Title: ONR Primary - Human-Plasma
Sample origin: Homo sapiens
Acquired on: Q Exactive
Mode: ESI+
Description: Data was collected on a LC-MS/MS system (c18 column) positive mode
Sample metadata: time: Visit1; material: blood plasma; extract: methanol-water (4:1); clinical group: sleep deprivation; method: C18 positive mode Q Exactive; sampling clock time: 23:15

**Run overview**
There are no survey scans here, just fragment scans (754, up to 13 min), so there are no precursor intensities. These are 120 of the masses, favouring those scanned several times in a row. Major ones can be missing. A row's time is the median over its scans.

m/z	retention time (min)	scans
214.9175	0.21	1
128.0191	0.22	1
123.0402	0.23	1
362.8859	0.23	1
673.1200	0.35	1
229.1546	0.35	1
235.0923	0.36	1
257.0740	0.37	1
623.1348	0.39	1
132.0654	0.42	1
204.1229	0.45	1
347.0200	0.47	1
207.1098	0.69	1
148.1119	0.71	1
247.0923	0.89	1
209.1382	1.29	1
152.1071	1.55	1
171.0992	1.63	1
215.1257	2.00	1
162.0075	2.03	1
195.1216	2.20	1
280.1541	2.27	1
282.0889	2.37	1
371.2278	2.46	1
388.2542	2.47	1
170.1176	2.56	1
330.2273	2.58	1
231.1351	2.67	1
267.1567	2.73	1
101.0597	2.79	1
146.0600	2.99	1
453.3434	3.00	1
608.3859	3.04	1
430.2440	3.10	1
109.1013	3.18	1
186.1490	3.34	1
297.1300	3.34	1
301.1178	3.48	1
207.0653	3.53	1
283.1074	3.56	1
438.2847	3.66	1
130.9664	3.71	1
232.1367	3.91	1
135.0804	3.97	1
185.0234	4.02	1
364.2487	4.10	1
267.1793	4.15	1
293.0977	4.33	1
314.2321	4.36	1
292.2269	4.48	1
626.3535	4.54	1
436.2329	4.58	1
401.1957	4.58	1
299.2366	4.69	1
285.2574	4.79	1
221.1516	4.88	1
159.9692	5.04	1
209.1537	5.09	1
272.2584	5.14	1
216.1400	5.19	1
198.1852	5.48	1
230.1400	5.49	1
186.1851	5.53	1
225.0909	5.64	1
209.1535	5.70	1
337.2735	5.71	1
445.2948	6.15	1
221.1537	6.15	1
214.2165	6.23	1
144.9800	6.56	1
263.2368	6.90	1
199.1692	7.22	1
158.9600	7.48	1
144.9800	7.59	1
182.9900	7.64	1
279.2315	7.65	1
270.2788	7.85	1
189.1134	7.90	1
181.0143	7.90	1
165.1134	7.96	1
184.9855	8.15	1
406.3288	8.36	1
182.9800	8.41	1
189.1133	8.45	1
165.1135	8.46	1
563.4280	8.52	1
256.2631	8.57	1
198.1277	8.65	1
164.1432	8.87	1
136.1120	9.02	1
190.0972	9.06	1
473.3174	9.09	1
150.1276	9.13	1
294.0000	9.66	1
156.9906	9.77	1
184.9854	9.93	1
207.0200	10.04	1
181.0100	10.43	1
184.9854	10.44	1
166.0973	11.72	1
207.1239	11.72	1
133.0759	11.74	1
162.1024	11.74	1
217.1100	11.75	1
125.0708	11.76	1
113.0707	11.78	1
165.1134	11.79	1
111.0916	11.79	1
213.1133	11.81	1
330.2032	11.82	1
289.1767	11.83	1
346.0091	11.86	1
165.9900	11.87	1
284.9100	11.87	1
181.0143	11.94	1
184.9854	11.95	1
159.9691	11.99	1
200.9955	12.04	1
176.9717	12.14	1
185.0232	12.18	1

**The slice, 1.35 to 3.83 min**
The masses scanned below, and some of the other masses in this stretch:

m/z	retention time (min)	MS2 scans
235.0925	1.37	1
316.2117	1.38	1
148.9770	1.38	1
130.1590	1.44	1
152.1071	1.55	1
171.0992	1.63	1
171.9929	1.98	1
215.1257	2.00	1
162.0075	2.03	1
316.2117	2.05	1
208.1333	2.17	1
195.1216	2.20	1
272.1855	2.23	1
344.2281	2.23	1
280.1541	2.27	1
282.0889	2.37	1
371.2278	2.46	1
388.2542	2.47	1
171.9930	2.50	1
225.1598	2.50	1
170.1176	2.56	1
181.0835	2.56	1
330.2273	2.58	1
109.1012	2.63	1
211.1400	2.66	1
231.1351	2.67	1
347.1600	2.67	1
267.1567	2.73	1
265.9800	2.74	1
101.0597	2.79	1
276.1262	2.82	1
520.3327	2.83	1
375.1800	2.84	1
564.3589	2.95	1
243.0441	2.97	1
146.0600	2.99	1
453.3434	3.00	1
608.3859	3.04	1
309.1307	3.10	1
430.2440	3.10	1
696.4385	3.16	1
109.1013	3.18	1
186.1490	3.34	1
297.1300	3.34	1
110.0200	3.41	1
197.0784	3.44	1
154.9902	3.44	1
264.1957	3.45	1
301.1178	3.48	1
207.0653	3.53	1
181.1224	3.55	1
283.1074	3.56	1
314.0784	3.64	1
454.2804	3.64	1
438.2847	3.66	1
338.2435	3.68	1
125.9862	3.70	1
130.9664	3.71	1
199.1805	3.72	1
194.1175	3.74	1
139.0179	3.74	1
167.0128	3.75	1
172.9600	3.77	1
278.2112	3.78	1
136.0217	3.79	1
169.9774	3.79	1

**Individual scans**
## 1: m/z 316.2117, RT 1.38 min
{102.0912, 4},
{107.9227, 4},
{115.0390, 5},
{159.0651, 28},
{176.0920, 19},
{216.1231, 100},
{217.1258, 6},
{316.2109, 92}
[M+H]+ of C16H29NO5; best candidate, uncertain: COC(=O)CCC(=O)OCCN1C(C)(C)CC(O)CC1(C)C.
Candidates for C16H29NO5 [M+H]+, with the chance of each: 0.64 COC(=O)CCC(=O)OCCN1C(C)(C)CC(O)CC1(C)C | 0.06 C=C(CC(=O)OC)OOCCN1C(C)(C)CC(O)CC1(C)C | 0.03 COC(=O)CCC(=O)OCCN1C(C)(C)CCC(O)C1(C)C | 0.27 other
Peak assignments: 115.0390 C5H7O3+ | 159.0651 C7H11O4+ | 176.0920 C7H14NO4+ | 216.1231 C10H18NO4+ | 316.2109 C16H30NO5+ precursor

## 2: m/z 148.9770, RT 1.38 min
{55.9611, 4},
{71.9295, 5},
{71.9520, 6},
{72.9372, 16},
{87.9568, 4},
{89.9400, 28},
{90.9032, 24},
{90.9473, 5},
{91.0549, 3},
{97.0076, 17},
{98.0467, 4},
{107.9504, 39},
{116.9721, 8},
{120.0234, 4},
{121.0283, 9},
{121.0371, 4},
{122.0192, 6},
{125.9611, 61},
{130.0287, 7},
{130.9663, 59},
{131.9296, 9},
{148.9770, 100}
Reads as inorganic or metal-containing ion.

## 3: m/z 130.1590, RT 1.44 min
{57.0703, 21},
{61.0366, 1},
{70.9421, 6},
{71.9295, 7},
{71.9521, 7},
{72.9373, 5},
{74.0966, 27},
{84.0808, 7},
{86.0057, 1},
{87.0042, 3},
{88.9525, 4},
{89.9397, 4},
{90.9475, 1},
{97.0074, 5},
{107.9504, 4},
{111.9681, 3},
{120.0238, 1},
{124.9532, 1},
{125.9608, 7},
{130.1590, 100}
Composition C8H20N+; not identified further.

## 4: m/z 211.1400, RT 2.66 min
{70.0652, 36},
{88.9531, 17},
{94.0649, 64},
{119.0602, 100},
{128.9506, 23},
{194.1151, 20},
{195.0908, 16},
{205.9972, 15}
Small ions: 70.0652 C4H8N+. Formula: undetermined. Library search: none.

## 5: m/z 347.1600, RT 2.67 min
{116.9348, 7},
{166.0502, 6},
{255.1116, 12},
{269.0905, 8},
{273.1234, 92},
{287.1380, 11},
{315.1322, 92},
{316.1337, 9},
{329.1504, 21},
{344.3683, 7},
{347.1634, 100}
Losses from the precursor: H2O to 329.1504, C2H4O2 to 287.1380. Formula: undetermined. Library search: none.

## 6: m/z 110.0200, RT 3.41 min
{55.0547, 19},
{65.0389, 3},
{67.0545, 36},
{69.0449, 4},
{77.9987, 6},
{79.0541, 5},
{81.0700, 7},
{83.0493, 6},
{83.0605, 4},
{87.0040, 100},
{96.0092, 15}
Reads as inorganic or metal-containing ion. This scan alone may not settle the call.

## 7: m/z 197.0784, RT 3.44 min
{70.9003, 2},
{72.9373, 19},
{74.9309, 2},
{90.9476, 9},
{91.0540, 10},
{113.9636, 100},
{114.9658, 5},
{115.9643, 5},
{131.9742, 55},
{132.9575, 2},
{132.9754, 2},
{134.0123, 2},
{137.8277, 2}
Reads as inorganic or metal-containing ion.

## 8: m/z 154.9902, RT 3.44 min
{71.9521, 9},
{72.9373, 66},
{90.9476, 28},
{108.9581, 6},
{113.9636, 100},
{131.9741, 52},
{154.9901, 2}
Reads as inorganic or metal-containing ion.

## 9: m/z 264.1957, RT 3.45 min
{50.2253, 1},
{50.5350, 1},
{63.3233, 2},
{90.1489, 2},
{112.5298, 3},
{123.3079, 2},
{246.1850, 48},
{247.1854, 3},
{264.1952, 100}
Composition C16H26NO2+; not identified further. This scan alone may not settle the call.
Candidates for C16H25NO2 [M+H]+, with the chance of each: 0.33 Fawcettimine, CC1CC2CC(=O)C3CCCN4CCCC23C4(O)C1 | 0.11 Lycodoline, CC1CC2CC(=O)C3CCCN4CCCC2(O)C34C1 | 0.05 CC1CC2CC3OC24C(O)CCN2CCCC3C24C1 | 0.51 other
Peak assignments: 246.1850 C16H24NO+ | 264.1952 C16H26NO2+ precursor

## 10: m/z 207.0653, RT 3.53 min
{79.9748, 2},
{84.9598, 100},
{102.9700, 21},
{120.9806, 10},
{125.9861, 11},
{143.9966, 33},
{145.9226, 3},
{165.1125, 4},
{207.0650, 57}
Likely calcium adduct ion: CaC5H15N2O4+.

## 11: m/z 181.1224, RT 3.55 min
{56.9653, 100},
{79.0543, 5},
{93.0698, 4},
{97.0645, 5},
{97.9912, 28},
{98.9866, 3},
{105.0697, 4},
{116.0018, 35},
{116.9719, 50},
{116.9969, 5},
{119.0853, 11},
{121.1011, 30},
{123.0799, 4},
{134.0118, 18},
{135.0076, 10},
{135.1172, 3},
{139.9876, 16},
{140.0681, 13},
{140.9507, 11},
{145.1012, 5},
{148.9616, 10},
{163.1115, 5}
Tentative composition C11H17O2+. This ion alone may not settle the call. Much of the strong signal is not assigned to this ion.

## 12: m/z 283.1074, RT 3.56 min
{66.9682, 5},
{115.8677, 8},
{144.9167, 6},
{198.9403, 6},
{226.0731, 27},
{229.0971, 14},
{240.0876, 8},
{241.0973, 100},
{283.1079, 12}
Tentative composition C16H15N2O3+. This ion alone may not settle the call.
Peak assignments: 226.0731 C13H10N2O2+• | 229.0971 C13H13N2O2+ | 241.0973 C14H13N2O2+ | 283.1079 C16H15N2O3+ precursor

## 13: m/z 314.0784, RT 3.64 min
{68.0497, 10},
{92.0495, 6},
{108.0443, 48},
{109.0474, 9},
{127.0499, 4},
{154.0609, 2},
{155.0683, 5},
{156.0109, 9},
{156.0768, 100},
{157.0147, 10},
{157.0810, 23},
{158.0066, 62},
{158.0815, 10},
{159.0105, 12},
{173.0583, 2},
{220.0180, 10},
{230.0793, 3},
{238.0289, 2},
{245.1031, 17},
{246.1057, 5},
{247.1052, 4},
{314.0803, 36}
Small ions: 156.0768 C6H10N3O2+, 108.0443 C6H6NO+, 92.0495 C6H6N+, 68.0497 C4H6N+. Formula: undetermined. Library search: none.

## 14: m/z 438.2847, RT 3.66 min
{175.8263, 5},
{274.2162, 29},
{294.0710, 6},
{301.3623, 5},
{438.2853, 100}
Tentative composition C24H40NO6+.
Candidates for C24H39NO6 [M+H]+, with the chance of each: 0.20 CCN1CC2(COC)CCC(O)C34C5CC6C(C)C(O)C(O)(C5C6O)C(C(OC)C23)C14 | 0.03 CCN1CC2(COC)CCC(OC)C34C5CC6C(OC)CC(O)(C5C6O)C(C(O)C23)C14 | 0.77 other
Peak assignments: 274.2162 C18H28NO+ | 438.2853 C24H40NO6+ precursor

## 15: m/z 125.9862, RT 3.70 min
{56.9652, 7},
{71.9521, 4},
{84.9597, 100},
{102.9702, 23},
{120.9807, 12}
Likely calcium adduct ion: CaC3H4NO2+.

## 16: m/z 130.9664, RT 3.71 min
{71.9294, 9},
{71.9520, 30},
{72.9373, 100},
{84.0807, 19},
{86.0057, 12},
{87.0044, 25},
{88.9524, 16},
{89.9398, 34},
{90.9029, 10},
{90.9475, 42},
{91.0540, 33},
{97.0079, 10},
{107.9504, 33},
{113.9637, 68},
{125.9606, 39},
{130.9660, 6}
Reads as inorganic or metal-containing ion.

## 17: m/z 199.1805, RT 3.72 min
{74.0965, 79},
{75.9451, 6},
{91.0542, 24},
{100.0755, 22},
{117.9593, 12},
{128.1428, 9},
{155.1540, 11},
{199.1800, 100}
Likely formula C11H22N2O ([M+H]+, ion C11H23N2O+). Class: Organic carbonic acids and derivatives.
Candidates for C11H22N2O [M+H]+, with the chance of each: 0.20 3-cyclohexyl-1,1-diethylurea, CCN(CC)C(=O)NC1CCCCC1 | 0.80 other
Peak assignments: 74.0965 C4H12N+ | 91.0542 C7H7+ | 100.0755 C5H10NO+ | 128.1428 C8H18N+ | 155.1540 C9H19N2+ | 199.1800 C11H23N2O+ precursor

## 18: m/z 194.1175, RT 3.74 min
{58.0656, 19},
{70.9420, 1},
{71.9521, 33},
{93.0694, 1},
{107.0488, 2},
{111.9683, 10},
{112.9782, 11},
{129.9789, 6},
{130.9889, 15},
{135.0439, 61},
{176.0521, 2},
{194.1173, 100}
Likely formula C11H16NO2 ([M]+, ion C11H16NO2+).
Candidates for C11H16NO2 [M]+, with the chance of each: 0.48 (4-carboxyphenyl)methyl-trimethylazanium, C[N+](C)(C)Cc1ccc(C(=O)O)cc1 | 0.03 (3-carboxyphenyl)methyl-trimethylazanium, C[N+](C)(C)Cc1cccc(C(=O)O)c1 | 0.49 other
Peak assignments: 58.0656 C3H8N+ | 135.0439 C8H7O2+ | 194.1173 C11H16NO2+ precursor

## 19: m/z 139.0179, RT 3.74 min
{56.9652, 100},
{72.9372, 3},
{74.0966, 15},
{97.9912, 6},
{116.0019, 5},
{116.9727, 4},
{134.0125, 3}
Reads as inorganic or metal-containing ion.

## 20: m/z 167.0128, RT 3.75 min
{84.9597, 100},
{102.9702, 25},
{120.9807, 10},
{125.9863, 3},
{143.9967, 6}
Reads as inorganic or metal-containing ion.

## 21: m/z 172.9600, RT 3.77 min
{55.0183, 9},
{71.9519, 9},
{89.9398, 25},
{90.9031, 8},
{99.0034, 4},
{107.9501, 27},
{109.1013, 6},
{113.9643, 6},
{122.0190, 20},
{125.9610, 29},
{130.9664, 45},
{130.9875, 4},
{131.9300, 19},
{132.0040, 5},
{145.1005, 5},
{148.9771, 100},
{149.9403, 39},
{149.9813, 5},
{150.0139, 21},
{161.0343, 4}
Reads as inorganic or metal-containing ion.

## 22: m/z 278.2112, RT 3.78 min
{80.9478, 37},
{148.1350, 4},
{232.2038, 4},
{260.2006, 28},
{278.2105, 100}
Composition C17H28NO2+; not identified further. This scan alone may not settle the call.

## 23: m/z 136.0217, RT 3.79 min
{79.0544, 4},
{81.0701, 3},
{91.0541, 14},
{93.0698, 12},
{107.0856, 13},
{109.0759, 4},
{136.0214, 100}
Formula: undetermined. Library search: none.

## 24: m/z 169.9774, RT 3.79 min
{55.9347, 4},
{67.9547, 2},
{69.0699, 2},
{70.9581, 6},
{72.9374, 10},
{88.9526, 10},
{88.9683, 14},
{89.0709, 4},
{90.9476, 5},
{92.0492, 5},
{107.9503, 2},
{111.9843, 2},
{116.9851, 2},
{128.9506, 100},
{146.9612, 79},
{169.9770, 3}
Reads as inorganic or metal-containing ion.

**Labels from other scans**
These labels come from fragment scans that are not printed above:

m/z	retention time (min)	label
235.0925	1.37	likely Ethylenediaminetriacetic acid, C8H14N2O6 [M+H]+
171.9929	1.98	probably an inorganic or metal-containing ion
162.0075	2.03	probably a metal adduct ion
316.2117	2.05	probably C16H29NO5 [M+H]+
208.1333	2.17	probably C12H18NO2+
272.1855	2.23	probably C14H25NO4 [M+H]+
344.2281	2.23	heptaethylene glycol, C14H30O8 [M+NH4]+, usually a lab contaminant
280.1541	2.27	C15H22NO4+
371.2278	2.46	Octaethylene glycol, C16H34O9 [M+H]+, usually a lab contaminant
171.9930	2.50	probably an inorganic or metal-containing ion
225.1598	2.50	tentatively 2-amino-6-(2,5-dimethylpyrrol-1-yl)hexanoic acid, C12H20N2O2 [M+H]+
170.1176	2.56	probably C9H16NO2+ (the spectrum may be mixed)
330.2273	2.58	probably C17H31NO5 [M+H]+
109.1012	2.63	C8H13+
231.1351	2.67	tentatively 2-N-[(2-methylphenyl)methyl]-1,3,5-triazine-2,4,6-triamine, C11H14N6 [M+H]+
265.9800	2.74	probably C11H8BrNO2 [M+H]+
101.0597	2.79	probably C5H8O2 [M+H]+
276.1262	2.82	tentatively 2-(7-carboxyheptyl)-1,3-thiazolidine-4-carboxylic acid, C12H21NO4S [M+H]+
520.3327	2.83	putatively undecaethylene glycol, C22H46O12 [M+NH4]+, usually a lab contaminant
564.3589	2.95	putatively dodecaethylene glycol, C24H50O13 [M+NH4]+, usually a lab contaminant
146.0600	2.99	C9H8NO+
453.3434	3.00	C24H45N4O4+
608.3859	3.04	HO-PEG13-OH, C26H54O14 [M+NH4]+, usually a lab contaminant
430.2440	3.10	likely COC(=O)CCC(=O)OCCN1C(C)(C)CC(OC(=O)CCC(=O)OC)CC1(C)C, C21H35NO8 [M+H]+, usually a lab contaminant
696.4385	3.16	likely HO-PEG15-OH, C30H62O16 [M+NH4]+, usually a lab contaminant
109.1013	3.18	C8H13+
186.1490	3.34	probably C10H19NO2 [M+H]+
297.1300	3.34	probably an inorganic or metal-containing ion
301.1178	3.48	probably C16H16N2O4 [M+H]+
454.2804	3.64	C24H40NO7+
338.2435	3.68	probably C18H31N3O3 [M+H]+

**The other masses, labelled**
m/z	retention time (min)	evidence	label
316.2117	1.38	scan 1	tentatively COC(=O)CCC(=O)OCCN1C(C)(C)CC(O)CC1(C)C, C16H29NO5 [M+H]+, usually a lab contaminant
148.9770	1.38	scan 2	probably an inorganic or metal-containing ion
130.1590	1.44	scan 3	probably C8H20N+
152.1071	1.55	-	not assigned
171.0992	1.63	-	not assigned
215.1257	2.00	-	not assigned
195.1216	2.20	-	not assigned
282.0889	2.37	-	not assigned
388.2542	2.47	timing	probably [M+NH4]+ of the molecule that gives 371.2278 (Octaethylene glycol), usually a lab contaminant
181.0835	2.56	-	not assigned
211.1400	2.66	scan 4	not assigned
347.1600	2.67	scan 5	not assigned
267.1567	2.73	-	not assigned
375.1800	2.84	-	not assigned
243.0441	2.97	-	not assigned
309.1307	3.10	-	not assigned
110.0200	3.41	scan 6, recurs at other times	probably an inorganic or metal-containing ion (perhaps background, or a peak's tail)
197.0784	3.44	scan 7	probably an inorganic or metal-containing ion
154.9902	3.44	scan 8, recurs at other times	probably an inorganic or metal-containing ion (perhaps background, or a peak's tail)
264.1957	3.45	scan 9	probably C16H26NO2+
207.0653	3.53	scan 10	probably a calcium adduct ion
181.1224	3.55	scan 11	tentatively C11H17O2+ (the spectrum may be mixed)
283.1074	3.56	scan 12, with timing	probably [M+H-H2O]+ of the molecule that gives 301.1178 (C16H16N2O4)
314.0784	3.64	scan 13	not assigned
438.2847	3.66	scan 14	tentatively C24H40NO6+
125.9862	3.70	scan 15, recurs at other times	probably a calcium adduct ion (perhaps background, or a peak's tail)
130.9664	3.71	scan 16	probably an inorganic or metal-containing ion
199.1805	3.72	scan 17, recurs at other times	probably C11H22N2O [M+H]+ (perhaps background, or a peak's tail)
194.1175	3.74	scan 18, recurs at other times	probably C11H16NO2 [M]+ (perhaps background, or a peak's tail)
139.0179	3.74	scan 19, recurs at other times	probably an inorganic or metal-containing ion (perhaps background, or a peak's tail)
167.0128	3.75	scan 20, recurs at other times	probably an inorganic or metal-containing ion (perhaps background, or a peak's tail)
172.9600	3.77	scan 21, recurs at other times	probably an inorganic or metal-containing ion (perhaps background, or a peak's tail)
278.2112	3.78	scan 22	probably C17H28NO2+
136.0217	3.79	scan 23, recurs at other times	not assigned (perhaps background, or a peak's tail)
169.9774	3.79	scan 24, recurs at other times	probably an inorganic or metal-containing ion (perhaps background, or a peak's tail)

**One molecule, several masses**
- At 2.46 min, 2 masses probably come from one molecule, Octaethylene glycol (C16H34O9), usually a lab contaminant: 371.2278 [M+H]+ and 388.2542 [M+NH4]+.
- At 3.48 min, 2 masses probably come from one molecule, C16H16N2O4: 301.1178 [M+H]+ and 283.1074 [M+H-H2O]+.